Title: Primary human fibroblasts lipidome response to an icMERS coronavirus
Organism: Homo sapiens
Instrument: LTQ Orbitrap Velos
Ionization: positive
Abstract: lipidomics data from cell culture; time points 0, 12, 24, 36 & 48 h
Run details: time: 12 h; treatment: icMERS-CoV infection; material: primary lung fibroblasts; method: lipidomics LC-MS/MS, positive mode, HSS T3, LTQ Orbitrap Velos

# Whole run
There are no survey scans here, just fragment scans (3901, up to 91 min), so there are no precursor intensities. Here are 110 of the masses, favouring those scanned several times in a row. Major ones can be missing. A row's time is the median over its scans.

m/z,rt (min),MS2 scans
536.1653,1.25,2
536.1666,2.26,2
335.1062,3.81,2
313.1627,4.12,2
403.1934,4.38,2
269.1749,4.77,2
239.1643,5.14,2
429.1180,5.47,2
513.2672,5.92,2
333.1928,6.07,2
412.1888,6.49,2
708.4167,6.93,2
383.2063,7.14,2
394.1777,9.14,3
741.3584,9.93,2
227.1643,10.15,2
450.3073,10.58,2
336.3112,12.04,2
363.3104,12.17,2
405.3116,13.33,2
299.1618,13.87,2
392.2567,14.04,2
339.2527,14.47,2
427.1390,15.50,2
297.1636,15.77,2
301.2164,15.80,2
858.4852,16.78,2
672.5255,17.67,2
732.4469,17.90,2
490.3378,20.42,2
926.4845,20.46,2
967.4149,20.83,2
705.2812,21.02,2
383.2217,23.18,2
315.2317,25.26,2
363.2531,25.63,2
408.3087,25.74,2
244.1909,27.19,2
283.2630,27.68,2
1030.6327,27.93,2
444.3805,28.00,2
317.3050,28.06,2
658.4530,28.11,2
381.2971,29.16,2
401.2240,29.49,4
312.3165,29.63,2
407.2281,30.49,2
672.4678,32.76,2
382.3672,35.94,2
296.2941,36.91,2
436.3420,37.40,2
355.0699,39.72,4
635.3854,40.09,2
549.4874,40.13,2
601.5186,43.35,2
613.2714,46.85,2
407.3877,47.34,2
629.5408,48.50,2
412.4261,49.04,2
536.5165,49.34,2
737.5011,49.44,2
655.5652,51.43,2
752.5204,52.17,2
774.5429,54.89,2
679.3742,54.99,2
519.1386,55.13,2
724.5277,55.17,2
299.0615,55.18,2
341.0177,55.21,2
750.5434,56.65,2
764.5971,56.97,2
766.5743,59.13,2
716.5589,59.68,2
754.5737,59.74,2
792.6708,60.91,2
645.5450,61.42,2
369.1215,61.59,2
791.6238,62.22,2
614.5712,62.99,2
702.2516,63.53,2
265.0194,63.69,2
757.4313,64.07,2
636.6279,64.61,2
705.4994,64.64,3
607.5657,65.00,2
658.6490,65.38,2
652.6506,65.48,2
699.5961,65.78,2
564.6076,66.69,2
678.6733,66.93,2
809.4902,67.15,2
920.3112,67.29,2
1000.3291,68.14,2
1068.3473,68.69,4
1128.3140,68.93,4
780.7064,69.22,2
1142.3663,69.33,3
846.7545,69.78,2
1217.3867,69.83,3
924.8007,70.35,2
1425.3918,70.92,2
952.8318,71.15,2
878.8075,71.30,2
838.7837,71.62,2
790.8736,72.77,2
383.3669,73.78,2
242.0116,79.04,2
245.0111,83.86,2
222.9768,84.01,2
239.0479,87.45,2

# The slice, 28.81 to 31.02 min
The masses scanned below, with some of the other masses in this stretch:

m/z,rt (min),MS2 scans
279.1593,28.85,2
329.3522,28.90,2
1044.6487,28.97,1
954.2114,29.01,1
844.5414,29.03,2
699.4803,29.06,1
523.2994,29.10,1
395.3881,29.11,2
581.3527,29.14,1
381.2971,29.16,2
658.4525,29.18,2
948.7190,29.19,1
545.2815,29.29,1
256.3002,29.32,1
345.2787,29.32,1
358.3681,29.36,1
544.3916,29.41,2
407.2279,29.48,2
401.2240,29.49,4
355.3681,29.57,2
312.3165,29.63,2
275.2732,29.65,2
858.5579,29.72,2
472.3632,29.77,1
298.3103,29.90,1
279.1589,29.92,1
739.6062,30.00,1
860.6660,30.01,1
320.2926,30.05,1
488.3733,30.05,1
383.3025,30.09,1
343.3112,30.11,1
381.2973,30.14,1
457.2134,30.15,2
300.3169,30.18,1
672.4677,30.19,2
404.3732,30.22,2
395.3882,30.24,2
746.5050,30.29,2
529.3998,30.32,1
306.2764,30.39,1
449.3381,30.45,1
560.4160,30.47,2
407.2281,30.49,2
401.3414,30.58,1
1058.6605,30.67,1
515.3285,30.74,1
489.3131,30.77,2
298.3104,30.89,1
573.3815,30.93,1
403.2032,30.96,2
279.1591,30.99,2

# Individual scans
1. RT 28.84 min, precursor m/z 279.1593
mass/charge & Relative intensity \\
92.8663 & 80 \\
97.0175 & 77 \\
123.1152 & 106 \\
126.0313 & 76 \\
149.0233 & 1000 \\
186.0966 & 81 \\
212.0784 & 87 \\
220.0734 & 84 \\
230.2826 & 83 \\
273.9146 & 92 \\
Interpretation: Likely formula C16H22O4 ([M+H]+, ion C16H23O4+). Confidence 0.91. Likely class: Benzene and substituted derivatives.
Chance of each structure for C16H22O4 [M+H]+:
- Dibutyl phthalate, CCCCOC(=O)c1ccccc1C(=O)OCCCC (0.35)
- Diisobutyl phthalate, CC(C)COC(=O)c1ccccc1C(=O)OCC(C)C (0.04)
- Octyl hydrogen phthalate, CCCCCCCCOC(=O)c1ccccc1C(=O)O (0.03)
- other (0.58)
Peak assignments:
- 149.0233 C8H5O3+ (C8H18O lost)

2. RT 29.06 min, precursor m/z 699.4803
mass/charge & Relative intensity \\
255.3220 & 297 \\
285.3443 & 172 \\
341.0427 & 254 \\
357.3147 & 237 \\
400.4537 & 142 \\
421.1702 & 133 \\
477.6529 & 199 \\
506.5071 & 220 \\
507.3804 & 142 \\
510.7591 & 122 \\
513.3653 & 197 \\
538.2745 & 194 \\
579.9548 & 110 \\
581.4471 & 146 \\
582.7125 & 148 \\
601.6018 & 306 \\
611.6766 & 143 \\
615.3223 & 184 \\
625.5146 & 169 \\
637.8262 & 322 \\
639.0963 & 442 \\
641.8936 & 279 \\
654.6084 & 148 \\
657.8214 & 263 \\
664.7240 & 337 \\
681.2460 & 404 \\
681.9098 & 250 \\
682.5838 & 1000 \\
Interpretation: Tentative composition C40H68NaO8+. Much of the strong signal is not assigned to this ion.

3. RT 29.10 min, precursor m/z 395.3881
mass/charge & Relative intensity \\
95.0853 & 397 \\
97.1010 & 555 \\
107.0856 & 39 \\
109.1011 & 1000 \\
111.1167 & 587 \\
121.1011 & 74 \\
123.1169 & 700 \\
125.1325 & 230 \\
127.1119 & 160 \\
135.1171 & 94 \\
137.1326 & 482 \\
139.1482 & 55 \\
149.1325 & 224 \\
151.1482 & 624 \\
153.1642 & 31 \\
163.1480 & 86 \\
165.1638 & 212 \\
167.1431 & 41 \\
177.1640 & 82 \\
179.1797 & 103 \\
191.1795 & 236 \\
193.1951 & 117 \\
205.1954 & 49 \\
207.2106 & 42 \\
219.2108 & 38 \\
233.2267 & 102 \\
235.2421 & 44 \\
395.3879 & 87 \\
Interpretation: Likely formula C26H50O2 ([M+H]+, ion C26H51O2+). Confidence 0.81.
Peak assignments:
- 395.3879 C26H51O2+ (precursor)
- 235.2421 C17H31+ (C9H20O2 lost)
- 207.2106 C15H27+ (C11H24O2 lost)
- 205.1954 C15H25+
- 193.1951 C14H25+
- 191.1795 C14H23+
- 179.1797 C13H23+
- 177.1640 C13H21+
- 167.1431 C11H19O+
- 165.1638 C12H21+
- 163.1480 C12H19+
- 151.1482 C11H19+
- 149.1325 C11H17+
- 139.1482 C10H19+
- 137.1326 C10H17+
- 135.1171 C10H15+
- 127.1119 C8H15O+
- 125.1325 C9H17+
- 123.1169 C9H15+
- 121.1011 C9H13+
- 111.1167 C8H15+
- 109.1011 C8H13+
- 97.1010 C7H13+
- 95.0853 C7H11+

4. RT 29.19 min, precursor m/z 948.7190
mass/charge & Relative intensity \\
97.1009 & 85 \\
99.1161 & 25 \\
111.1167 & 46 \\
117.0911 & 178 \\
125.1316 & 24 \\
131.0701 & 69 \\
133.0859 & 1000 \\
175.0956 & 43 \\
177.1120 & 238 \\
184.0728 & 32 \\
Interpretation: Tentatively CCCCCCCCCCCCCCCCCCOCCOCCOCCOCCOCCOCCOCCOCCOCCOCCOCCOCCOCCOCCOCCO or a related isomer (C48H98O16, [M+NH4]+). Confidence 0.61.
Peak assignments:
- 177.1120 C8H17O4+
- 175.0956 C8H15O4+
- 133.0859 C6H13O3+
- 131.0701 C6H11O3+
- 117.0911 C6H13O2+
- 111.1167 C8H15+
- 97.1009 C7H13+

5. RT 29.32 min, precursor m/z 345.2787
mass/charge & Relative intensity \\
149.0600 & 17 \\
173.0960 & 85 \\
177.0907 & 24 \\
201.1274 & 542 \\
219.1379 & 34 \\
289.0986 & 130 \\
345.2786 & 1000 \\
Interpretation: Ion formula C23H37O2+; adduct and structure open. Confidence 0.97.
Peak assignments:
- 345.2786 C23H37O2+ (precursor)
- 219.1379 C14H19O2+ (C9H18 lost)
- 201.1274 C14H17O+ (C9H20O lost)
- 177.0907 C11H13O2+ (C12H24 lost)
- 173.0960 C12H13O+ (C11H24O lost)

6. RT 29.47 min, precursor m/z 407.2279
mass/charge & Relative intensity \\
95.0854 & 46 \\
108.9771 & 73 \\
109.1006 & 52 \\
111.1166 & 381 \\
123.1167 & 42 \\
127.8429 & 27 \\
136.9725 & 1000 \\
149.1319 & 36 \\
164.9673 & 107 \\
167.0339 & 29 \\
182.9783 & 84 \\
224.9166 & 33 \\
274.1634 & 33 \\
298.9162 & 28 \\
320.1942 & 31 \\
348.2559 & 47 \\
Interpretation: Likely formula C20H38O4S2 ([M+H]+, ion C20H39O4S2+). Confidence 0.94.
Chance of each structure for C20H38O4S2 [M+H]+:
- CCCCC(CC)COC(=O)CSSCC(=O)OCC(CC)CCCC (0.26)
- CC(C)CCCCCOC(=O)CSSCC(=O)OCCCCCC(C)C (0.12)
- octyl 2-[(2-octoxy-2-oxoethyl)disulfanyl]acetate, CCCCCCCCOC(=O)CSSCC(=O)OCCCCCCCC (0.06)
- other (0.56)
Peak assignments:
- 182.9783 C4H7O4S2+
- 164.9673 C4H5O3S2+
- 136.9725 C3H5O2S2+
- 123.1167 C9H15+
- 111.1166 C8H15+
- 109.1006 C8H13+
- 108.9771 C2H5OS2+
- 95.0854 C7H11+

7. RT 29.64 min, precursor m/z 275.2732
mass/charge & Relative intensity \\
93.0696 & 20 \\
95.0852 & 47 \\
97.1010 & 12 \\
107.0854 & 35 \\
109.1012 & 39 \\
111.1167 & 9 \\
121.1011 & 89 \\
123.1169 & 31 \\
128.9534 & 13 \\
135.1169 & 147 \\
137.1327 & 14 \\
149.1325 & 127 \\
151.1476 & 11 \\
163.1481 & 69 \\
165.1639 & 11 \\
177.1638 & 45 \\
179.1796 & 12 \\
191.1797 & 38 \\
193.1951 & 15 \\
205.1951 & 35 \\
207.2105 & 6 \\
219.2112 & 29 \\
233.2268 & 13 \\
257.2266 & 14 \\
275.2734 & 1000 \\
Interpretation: Ion formula C20H35+; adduct and structure open. Confidence 1.00. Likely class: Unsaturated hydrocarbons.
Peak assignments:
- 275.2734 C20H35+ (precursor)
- 233.2268 C17H29+ (C3H6 lost)
- 219.2112 C16H27+ (C4H8 lost)
- 207.2105 C15H27+ (C5H8 lost)
- 205.1951 C15H25+ (C5H10 lost)
- 193.1951 C14H25+ (C6H10 lost)
- 191.1797 C14H23+ (C6H12 lost)
- 179.1796 C13H23+ (C7H12 lost)
- 177.1638 C13H21+ (C7H14 lost)
- 165.1639 C12H21+ (C8H14 lost)
- 163.1481 C12H19+ (C8H16 lost)
- 151.1476 C11H19+ (C9H16 lost)
- 149.1325 C11H17+ (C9H18 lost)
- 137.1327 C10H17+ (C10H18 lost)
- 135.1169 C10H15+ (C10H20 lost)
- 123.1169 C9H15+ (C11H20 lost)
- 121.1011 C9H13+ (C11H22 lost)
- 111.1167 C8H15+ (C12H20 lost)
- 109.1012 C8H13+ (C12H22 lost)
- 107.0854 C8H11+ (C12H24 lost)
- 97.1010 C7H13+ (C13H22 lost)
- 95.0852 C7H11+ (C13H24 lost)
- 93.0696 C7H9+ (C13H26 lost)

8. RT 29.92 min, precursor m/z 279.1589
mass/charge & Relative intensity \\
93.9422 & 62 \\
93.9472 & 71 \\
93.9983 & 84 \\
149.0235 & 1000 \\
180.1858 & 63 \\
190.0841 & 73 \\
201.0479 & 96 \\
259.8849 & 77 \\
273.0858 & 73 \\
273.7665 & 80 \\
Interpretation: Likely formula C16H22O4 ([M+H]+, ion C16H23O4+). Confidence 0.91.
Chance of each structure for C16H22O4 [M+H]+:
- Diisobutyl phthalate, CC(C)COC(=O)c1ccccc1C(=O)OCC(C)C (0.21)
- Octyl hydrogen phthalate, CCCCCCCCOC(=O)c1ccccc1C(=O)O (0.06)
- Dibutyl phthalate, CCCCOC(=O)c1ccccc1C(=O)OCCCC (0.05)
- other (0.68)
Peak assignments:
- 149.0235 C8H5O3+ (C8H18O lost)

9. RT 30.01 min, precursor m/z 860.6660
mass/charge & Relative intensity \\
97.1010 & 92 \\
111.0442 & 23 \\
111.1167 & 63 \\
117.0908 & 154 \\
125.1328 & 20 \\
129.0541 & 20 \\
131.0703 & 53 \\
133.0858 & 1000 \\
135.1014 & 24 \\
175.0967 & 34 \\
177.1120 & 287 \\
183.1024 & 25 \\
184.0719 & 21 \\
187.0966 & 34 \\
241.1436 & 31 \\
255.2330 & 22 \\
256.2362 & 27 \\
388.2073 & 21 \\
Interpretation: Likely formula C44H90O14 ([M+NH4]+, ion C44H94NO14+). Confidence 0.92. Likely class: Organooxygen compounds.
Chance of each structure for C44H90O14 [M+NH4]+:
- CCCCCCCCCCCCCCCCCCOCCOCCOCCOCCOCCOCCOCCOCCOCCOCCOCCOCCOCCO (0.53)
- other (0.47)
Peak assignments:
- 177.1120 C8H17O4+
- 133.0858 C6H13O3+
- 131.0703 C6H11O3+
- 117.0908 C6H13O2+
- 111.1167 C8H15+
- 97.1010 C7H13+

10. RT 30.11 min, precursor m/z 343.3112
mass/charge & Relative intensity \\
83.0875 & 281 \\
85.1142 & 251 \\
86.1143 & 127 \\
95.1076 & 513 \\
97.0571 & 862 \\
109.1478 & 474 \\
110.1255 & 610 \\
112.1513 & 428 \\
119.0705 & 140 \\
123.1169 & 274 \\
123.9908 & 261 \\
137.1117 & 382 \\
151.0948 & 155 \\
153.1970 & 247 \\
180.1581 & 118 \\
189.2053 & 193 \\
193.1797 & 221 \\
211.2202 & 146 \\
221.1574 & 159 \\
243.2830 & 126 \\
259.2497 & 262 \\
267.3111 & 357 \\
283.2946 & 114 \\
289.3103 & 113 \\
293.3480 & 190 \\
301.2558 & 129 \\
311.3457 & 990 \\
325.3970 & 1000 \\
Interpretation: Fragments with one fitting formula: 123.1169 C9H15+, 119.0705 C5H11O3+.

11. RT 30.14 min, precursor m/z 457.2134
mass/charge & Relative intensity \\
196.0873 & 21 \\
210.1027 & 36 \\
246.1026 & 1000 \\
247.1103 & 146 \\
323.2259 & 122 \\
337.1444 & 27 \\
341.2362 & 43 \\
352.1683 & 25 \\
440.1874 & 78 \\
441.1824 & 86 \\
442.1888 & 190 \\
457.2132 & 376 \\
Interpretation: [M+H]+ of C29H24N6; best candidate, uncertain: Sudan Black B, CC1(C)Nc2cccc3c(N=Nc4ccc(N=Nc5ccccc5)c5ccccc45)ccc(c23)N1. Confidence 0.67.
Chance of each structure for C29H24N6 [M+H]+:
- Sudan Black B, CC1(C)Nc2cccc3c(N=Nc4ccc(N=Nc5ccccc5)c5ccccc45)ccc(c23)N1 (0.67)
- CC1(C)Nc2cccc3ccc(N=Nc4ccc(N=Nc5ccccc5)c5ccccc45)c(c23)N1 (0.08)
- other (0.25)
Peak assignments:
- 457.2132 C29H25N6+ (precursor)
- 442.1888 C28H22N6+•
- 441.1824 C28H21N6+ (CH4 lost)
- 440.1874 C29H22N5+ (NH3 lost)
- 247.1103 C16H13N3+•
- 246.1026 C16H12N3+

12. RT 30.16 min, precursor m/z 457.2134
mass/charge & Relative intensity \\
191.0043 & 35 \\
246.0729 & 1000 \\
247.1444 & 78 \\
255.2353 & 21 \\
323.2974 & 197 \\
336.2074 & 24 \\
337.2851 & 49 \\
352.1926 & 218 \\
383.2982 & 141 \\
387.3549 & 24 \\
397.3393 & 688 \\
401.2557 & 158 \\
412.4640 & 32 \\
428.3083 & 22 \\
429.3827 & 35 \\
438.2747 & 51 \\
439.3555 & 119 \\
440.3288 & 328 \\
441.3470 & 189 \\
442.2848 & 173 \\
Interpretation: Tentative composition C29H25N6+. This scan alone may not settle the call. Much of the strong signal is not assigned to this ion.

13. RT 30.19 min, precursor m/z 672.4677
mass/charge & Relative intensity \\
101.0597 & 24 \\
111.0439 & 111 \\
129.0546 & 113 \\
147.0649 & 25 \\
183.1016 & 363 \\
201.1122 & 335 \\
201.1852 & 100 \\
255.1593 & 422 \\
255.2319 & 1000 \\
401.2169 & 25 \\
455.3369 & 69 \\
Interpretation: Tentative composition C36H66NO10+. Confidence 0.58.
Peak assignments:
- 455.3369 C26H47O6+
- 255.2319 C16H31O2+
- 255.1593 C14H23O4+
- 201.1852 C12H25O2+
- 201.1122 C10H17O4+
- 183.1016 C10H15O3+
- 129.0546 C6H9O3+
- 111.0439 C6H7O2+

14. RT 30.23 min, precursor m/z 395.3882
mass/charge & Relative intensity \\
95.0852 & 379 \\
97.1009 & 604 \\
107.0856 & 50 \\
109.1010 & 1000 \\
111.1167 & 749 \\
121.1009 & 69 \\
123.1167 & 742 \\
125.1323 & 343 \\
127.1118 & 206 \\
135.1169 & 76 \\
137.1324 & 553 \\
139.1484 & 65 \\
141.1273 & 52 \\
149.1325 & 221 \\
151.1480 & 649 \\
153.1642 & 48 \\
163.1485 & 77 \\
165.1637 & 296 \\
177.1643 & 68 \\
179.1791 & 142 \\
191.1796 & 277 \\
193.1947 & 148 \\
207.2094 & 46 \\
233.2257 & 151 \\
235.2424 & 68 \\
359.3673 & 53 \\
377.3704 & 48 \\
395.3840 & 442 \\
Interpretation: Likely formula C26H50O2 ([M+H]+, ion C26H51O2+). Confidence 0.80.
Peak assignments:
- 395.3840 C26H51O2+ (precursor)
- 359.3673 C26H47+ (2 H2O lost)
- 235.2424 C17H31+ (C9H20O2 lost)
- 193.1947 C14H25+
- 191.1796 C14H23+
- 179.1791 C13H23+
- 177.1643 C13H21+
- 165.1637 C12H21+
- 163.1485 C12H19+
- 153.1642 C11H21+
- 151.1480 C11H19+
- 149.1325 C11H17+
- 141.1273 C9H17O+
- 139.1484 C10H19+
- 137.1324 C10H17+
- 135.1169 C10H15+
- 127.1118 C8H15O+
- 125.1323 C9H17+
- 123.1167 C9H15+
- 121.1009 C9H13+
- 111.1167 C8H15+
- 109.1010 C8H13+
- 107.0856 C8H11+
- 97.1009 C7H13+
- 95.0852 C7H11+

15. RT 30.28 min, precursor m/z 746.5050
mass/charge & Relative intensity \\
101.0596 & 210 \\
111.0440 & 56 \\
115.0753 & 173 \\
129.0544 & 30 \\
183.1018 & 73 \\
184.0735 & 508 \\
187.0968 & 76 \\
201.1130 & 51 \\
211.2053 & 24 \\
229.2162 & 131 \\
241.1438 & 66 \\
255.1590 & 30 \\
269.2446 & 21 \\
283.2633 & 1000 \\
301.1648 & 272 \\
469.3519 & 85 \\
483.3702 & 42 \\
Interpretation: Fragments with one fitting formula: 115.0753 C6H11O2+, 111.0440 C6H7O2+, 101.0596 C5H9O2+.

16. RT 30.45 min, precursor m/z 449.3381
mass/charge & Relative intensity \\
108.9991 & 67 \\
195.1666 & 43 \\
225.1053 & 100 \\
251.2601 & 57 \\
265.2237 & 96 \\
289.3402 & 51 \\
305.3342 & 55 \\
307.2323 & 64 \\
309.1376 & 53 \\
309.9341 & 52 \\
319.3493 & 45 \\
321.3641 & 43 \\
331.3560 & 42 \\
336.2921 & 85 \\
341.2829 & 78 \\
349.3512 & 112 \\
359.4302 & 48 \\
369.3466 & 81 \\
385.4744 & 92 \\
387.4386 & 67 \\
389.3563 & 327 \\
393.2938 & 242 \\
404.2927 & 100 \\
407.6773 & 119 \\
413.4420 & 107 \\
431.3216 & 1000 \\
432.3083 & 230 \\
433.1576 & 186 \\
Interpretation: Tentative composition C26H45N2O4+.

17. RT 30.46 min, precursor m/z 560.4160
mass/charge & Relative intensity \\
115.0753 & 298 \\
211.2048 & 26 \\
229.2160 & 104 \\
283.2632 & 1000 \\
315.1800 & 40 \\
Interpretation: Likely formula C30H54O8 ([M+NH4]+, ion C30H58NO8+). Confidence 0.78.
Peak assignments:
- 315.1800 C16H27O6+
- 283.2632 C18H35O2+
- 229.2160 C14H29O2+
- 115.0753 C6H11O2+

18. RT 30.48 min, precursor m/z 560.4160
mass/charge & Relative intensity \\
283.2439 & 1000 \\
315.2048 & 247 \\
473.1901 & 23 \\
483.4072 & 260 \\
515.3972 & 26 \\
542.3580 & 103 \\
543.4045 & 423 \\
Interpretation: Tentative composition C30H58NO8+. This scan alone may not settle the call.

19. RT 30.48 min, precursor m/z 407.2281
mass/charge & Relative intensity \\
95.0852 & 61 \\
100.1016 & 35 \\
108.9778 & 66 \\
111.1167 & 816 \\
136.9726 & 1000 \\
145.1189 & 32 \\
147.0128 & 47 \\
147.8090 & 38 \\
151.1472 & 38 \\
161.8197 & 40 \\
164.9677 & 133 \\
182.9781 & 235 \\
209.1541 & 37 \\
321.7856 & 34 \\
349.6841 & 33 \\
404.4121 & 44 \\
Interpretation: Likely formula C20H38O4S2 ([M+H]+, ion C20H39O4S2+). Confidence 0.95.
Chance of each structure for C20H38O4S2 [M+H]+:
- CCCCC(CC)COC(=O)CSSCC(=O)OCC(CC)CCCC (0.26)
- CC(C)CCCCCOC(=O)CSSCC(=O)OCCCCCC(C)C (0.12)
- octyl 2-[(2-octoxy-2-oxoethyl)disulfanyl]acetate, CCCCCCCCOC(=O)CSSCC(=O)OCCCCCCCC (0.06)
- other (0.56)
Peak assignments:
- 182.9781 C4H7O4S2+
- 164.9677 C4H5O3S2+
- 136.9726 C3H5O2S2+
- 111.1167 C8H15+
- 108.9778 C2H5OS2+
- 95.0852 C7H11+

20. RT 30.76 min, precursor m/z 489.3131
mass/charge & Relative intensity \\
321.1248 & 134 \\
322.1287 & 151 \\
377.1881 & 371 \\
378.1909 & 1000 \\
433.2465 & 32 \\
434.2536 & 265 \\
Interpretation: Ion formula C29H46O4P+; adduct and structure open. This scan alone may not settle the call. Much of the strong signal is not assigned to this ion.

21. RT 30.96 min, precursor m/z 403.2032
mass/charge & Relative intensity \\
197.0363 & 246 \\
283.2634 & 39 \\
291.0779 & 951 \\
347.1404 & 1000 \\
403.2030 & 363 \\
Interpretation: Tentative composition C23H32O4P+. Confidence 0.60.
Chance of each structure for C23H31O4P [M+H]+:
- Cc1cc2c(c(C(C)(C)C)c1)OP(=O)(O)Oc1c(cc(C)cc1C(C)(C)C)C2 (0.16)
- other (0.84)
Peak assignments:
- 403.2030 C23H32O4P+ (precursor)
- 347.1404 C19H24O4P+ (C4H8 lost)
- 291.0779 C15H16O4P+ (C8H16 lost)
- 197.0363 C9H10O3P+

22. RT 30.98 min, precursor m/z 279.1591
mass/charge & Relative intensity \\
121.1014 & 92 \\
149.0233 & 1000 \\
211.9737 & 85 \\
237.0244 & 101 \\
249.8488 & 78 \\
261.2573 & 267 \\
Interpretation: Tentatively Dibutyl phthalate, CCCCOC(=O)c1ccccc1C(=O)OCCCC or a related isomer (C16H22O4, [M+H]+). Confidence 0.52. Likely class: Benzene and substituted derivatives.
Peak assignments:
- 149.0233 C8H5O3+ (C8H18O lost)
- 121.1014 C9H13+ (C7H10O4 lost)

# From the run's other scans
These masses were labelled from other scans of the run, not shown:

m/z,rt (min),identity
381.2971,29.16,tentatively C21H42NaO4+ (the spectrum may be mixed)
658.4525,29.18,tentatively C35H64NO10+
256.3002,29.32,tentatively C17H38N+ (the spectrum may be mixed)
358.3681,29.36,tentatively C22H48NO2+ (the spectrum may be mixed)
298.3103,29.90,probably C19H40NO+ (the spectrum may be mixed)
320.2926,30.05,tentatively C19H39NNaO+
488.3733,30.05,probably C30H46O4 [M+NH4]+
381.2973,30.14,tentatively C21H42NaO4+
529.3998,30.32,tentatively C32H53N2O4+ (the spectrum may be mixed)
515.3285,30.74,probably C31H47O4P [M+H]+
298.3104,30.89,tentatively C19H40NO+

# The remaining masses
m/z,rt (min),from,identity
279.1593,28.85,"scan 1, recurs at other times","probably C16H22O4 [M+H]+ (perhaps background, or a peak's tail)"
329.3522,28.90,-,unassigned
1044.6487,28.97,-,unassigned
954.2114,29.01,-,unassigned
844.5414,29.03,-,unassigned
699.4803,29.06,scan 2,tentatively C40H68NaO8+ (the spectrum may be mixed)
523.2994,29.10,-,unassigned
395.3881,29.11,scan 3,probably C26H50O2 [M+H]+
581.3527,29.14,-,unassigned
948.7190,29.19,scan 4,"tentatively CCCCCCCCCCCCCCCCCCOCCOCCOCCOCCOCCOCCOCCOCCOCCOCCOCCOCCOCCOCCOCCO or an isomer, C48H98O16 [M+NH4]+, usually a lab contaminant"
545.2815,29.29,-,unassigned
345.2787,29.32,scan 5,C23H37O2+
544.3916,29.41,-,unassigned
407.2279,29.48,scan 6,probably C20H38O4S2 [M+H]+
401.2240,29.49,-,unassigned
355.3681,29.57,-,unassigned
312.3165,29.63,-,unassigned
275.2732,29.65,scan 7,C20H35+
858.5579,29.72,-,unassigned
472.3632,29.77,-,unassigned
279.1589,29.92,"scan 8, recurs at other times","probably C16H22O4 [M+H]+ (perhaps background, or a peak's tail)"
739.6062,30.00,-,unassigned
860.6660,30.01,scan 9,probably C44H90O14 [M+NH4]+
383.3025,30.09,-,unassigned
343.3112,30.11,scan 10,unassigned
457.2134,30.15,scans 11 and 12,"tentatively Sudan Black B, C29H24N6 [M+H]+, usually a lab contaminant"
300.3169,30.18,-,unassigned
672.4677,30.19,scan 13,tentatively C36H66NO10+
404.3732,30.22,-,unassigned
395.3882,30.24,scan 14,probably C26H50O2 [M+H]+
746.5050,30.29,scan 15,unassigned
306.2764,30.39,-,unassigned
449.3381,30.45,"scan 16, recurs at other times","tentatively C26H45N2O4+ (perhaps background, or a peak's tail)"
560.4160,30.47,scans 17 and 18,probably C30H54O8 [M+NH4]+
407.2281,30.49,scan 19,probably C20H38O4S2 [M+H]+
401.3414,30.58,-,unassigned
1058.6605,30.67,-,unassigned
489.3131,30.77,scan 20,probably C29H46O4P+ (the spectrum may be mixed)
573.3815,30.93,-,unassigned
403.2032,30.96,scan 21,tentatively C23H32O4P+
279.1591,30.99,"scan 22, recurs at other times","tentatively Dibutyl phthalate or an isomer, C16H22O4 [M+H]+, usually a lab contaminant (perhaps background, or a peak's tail)"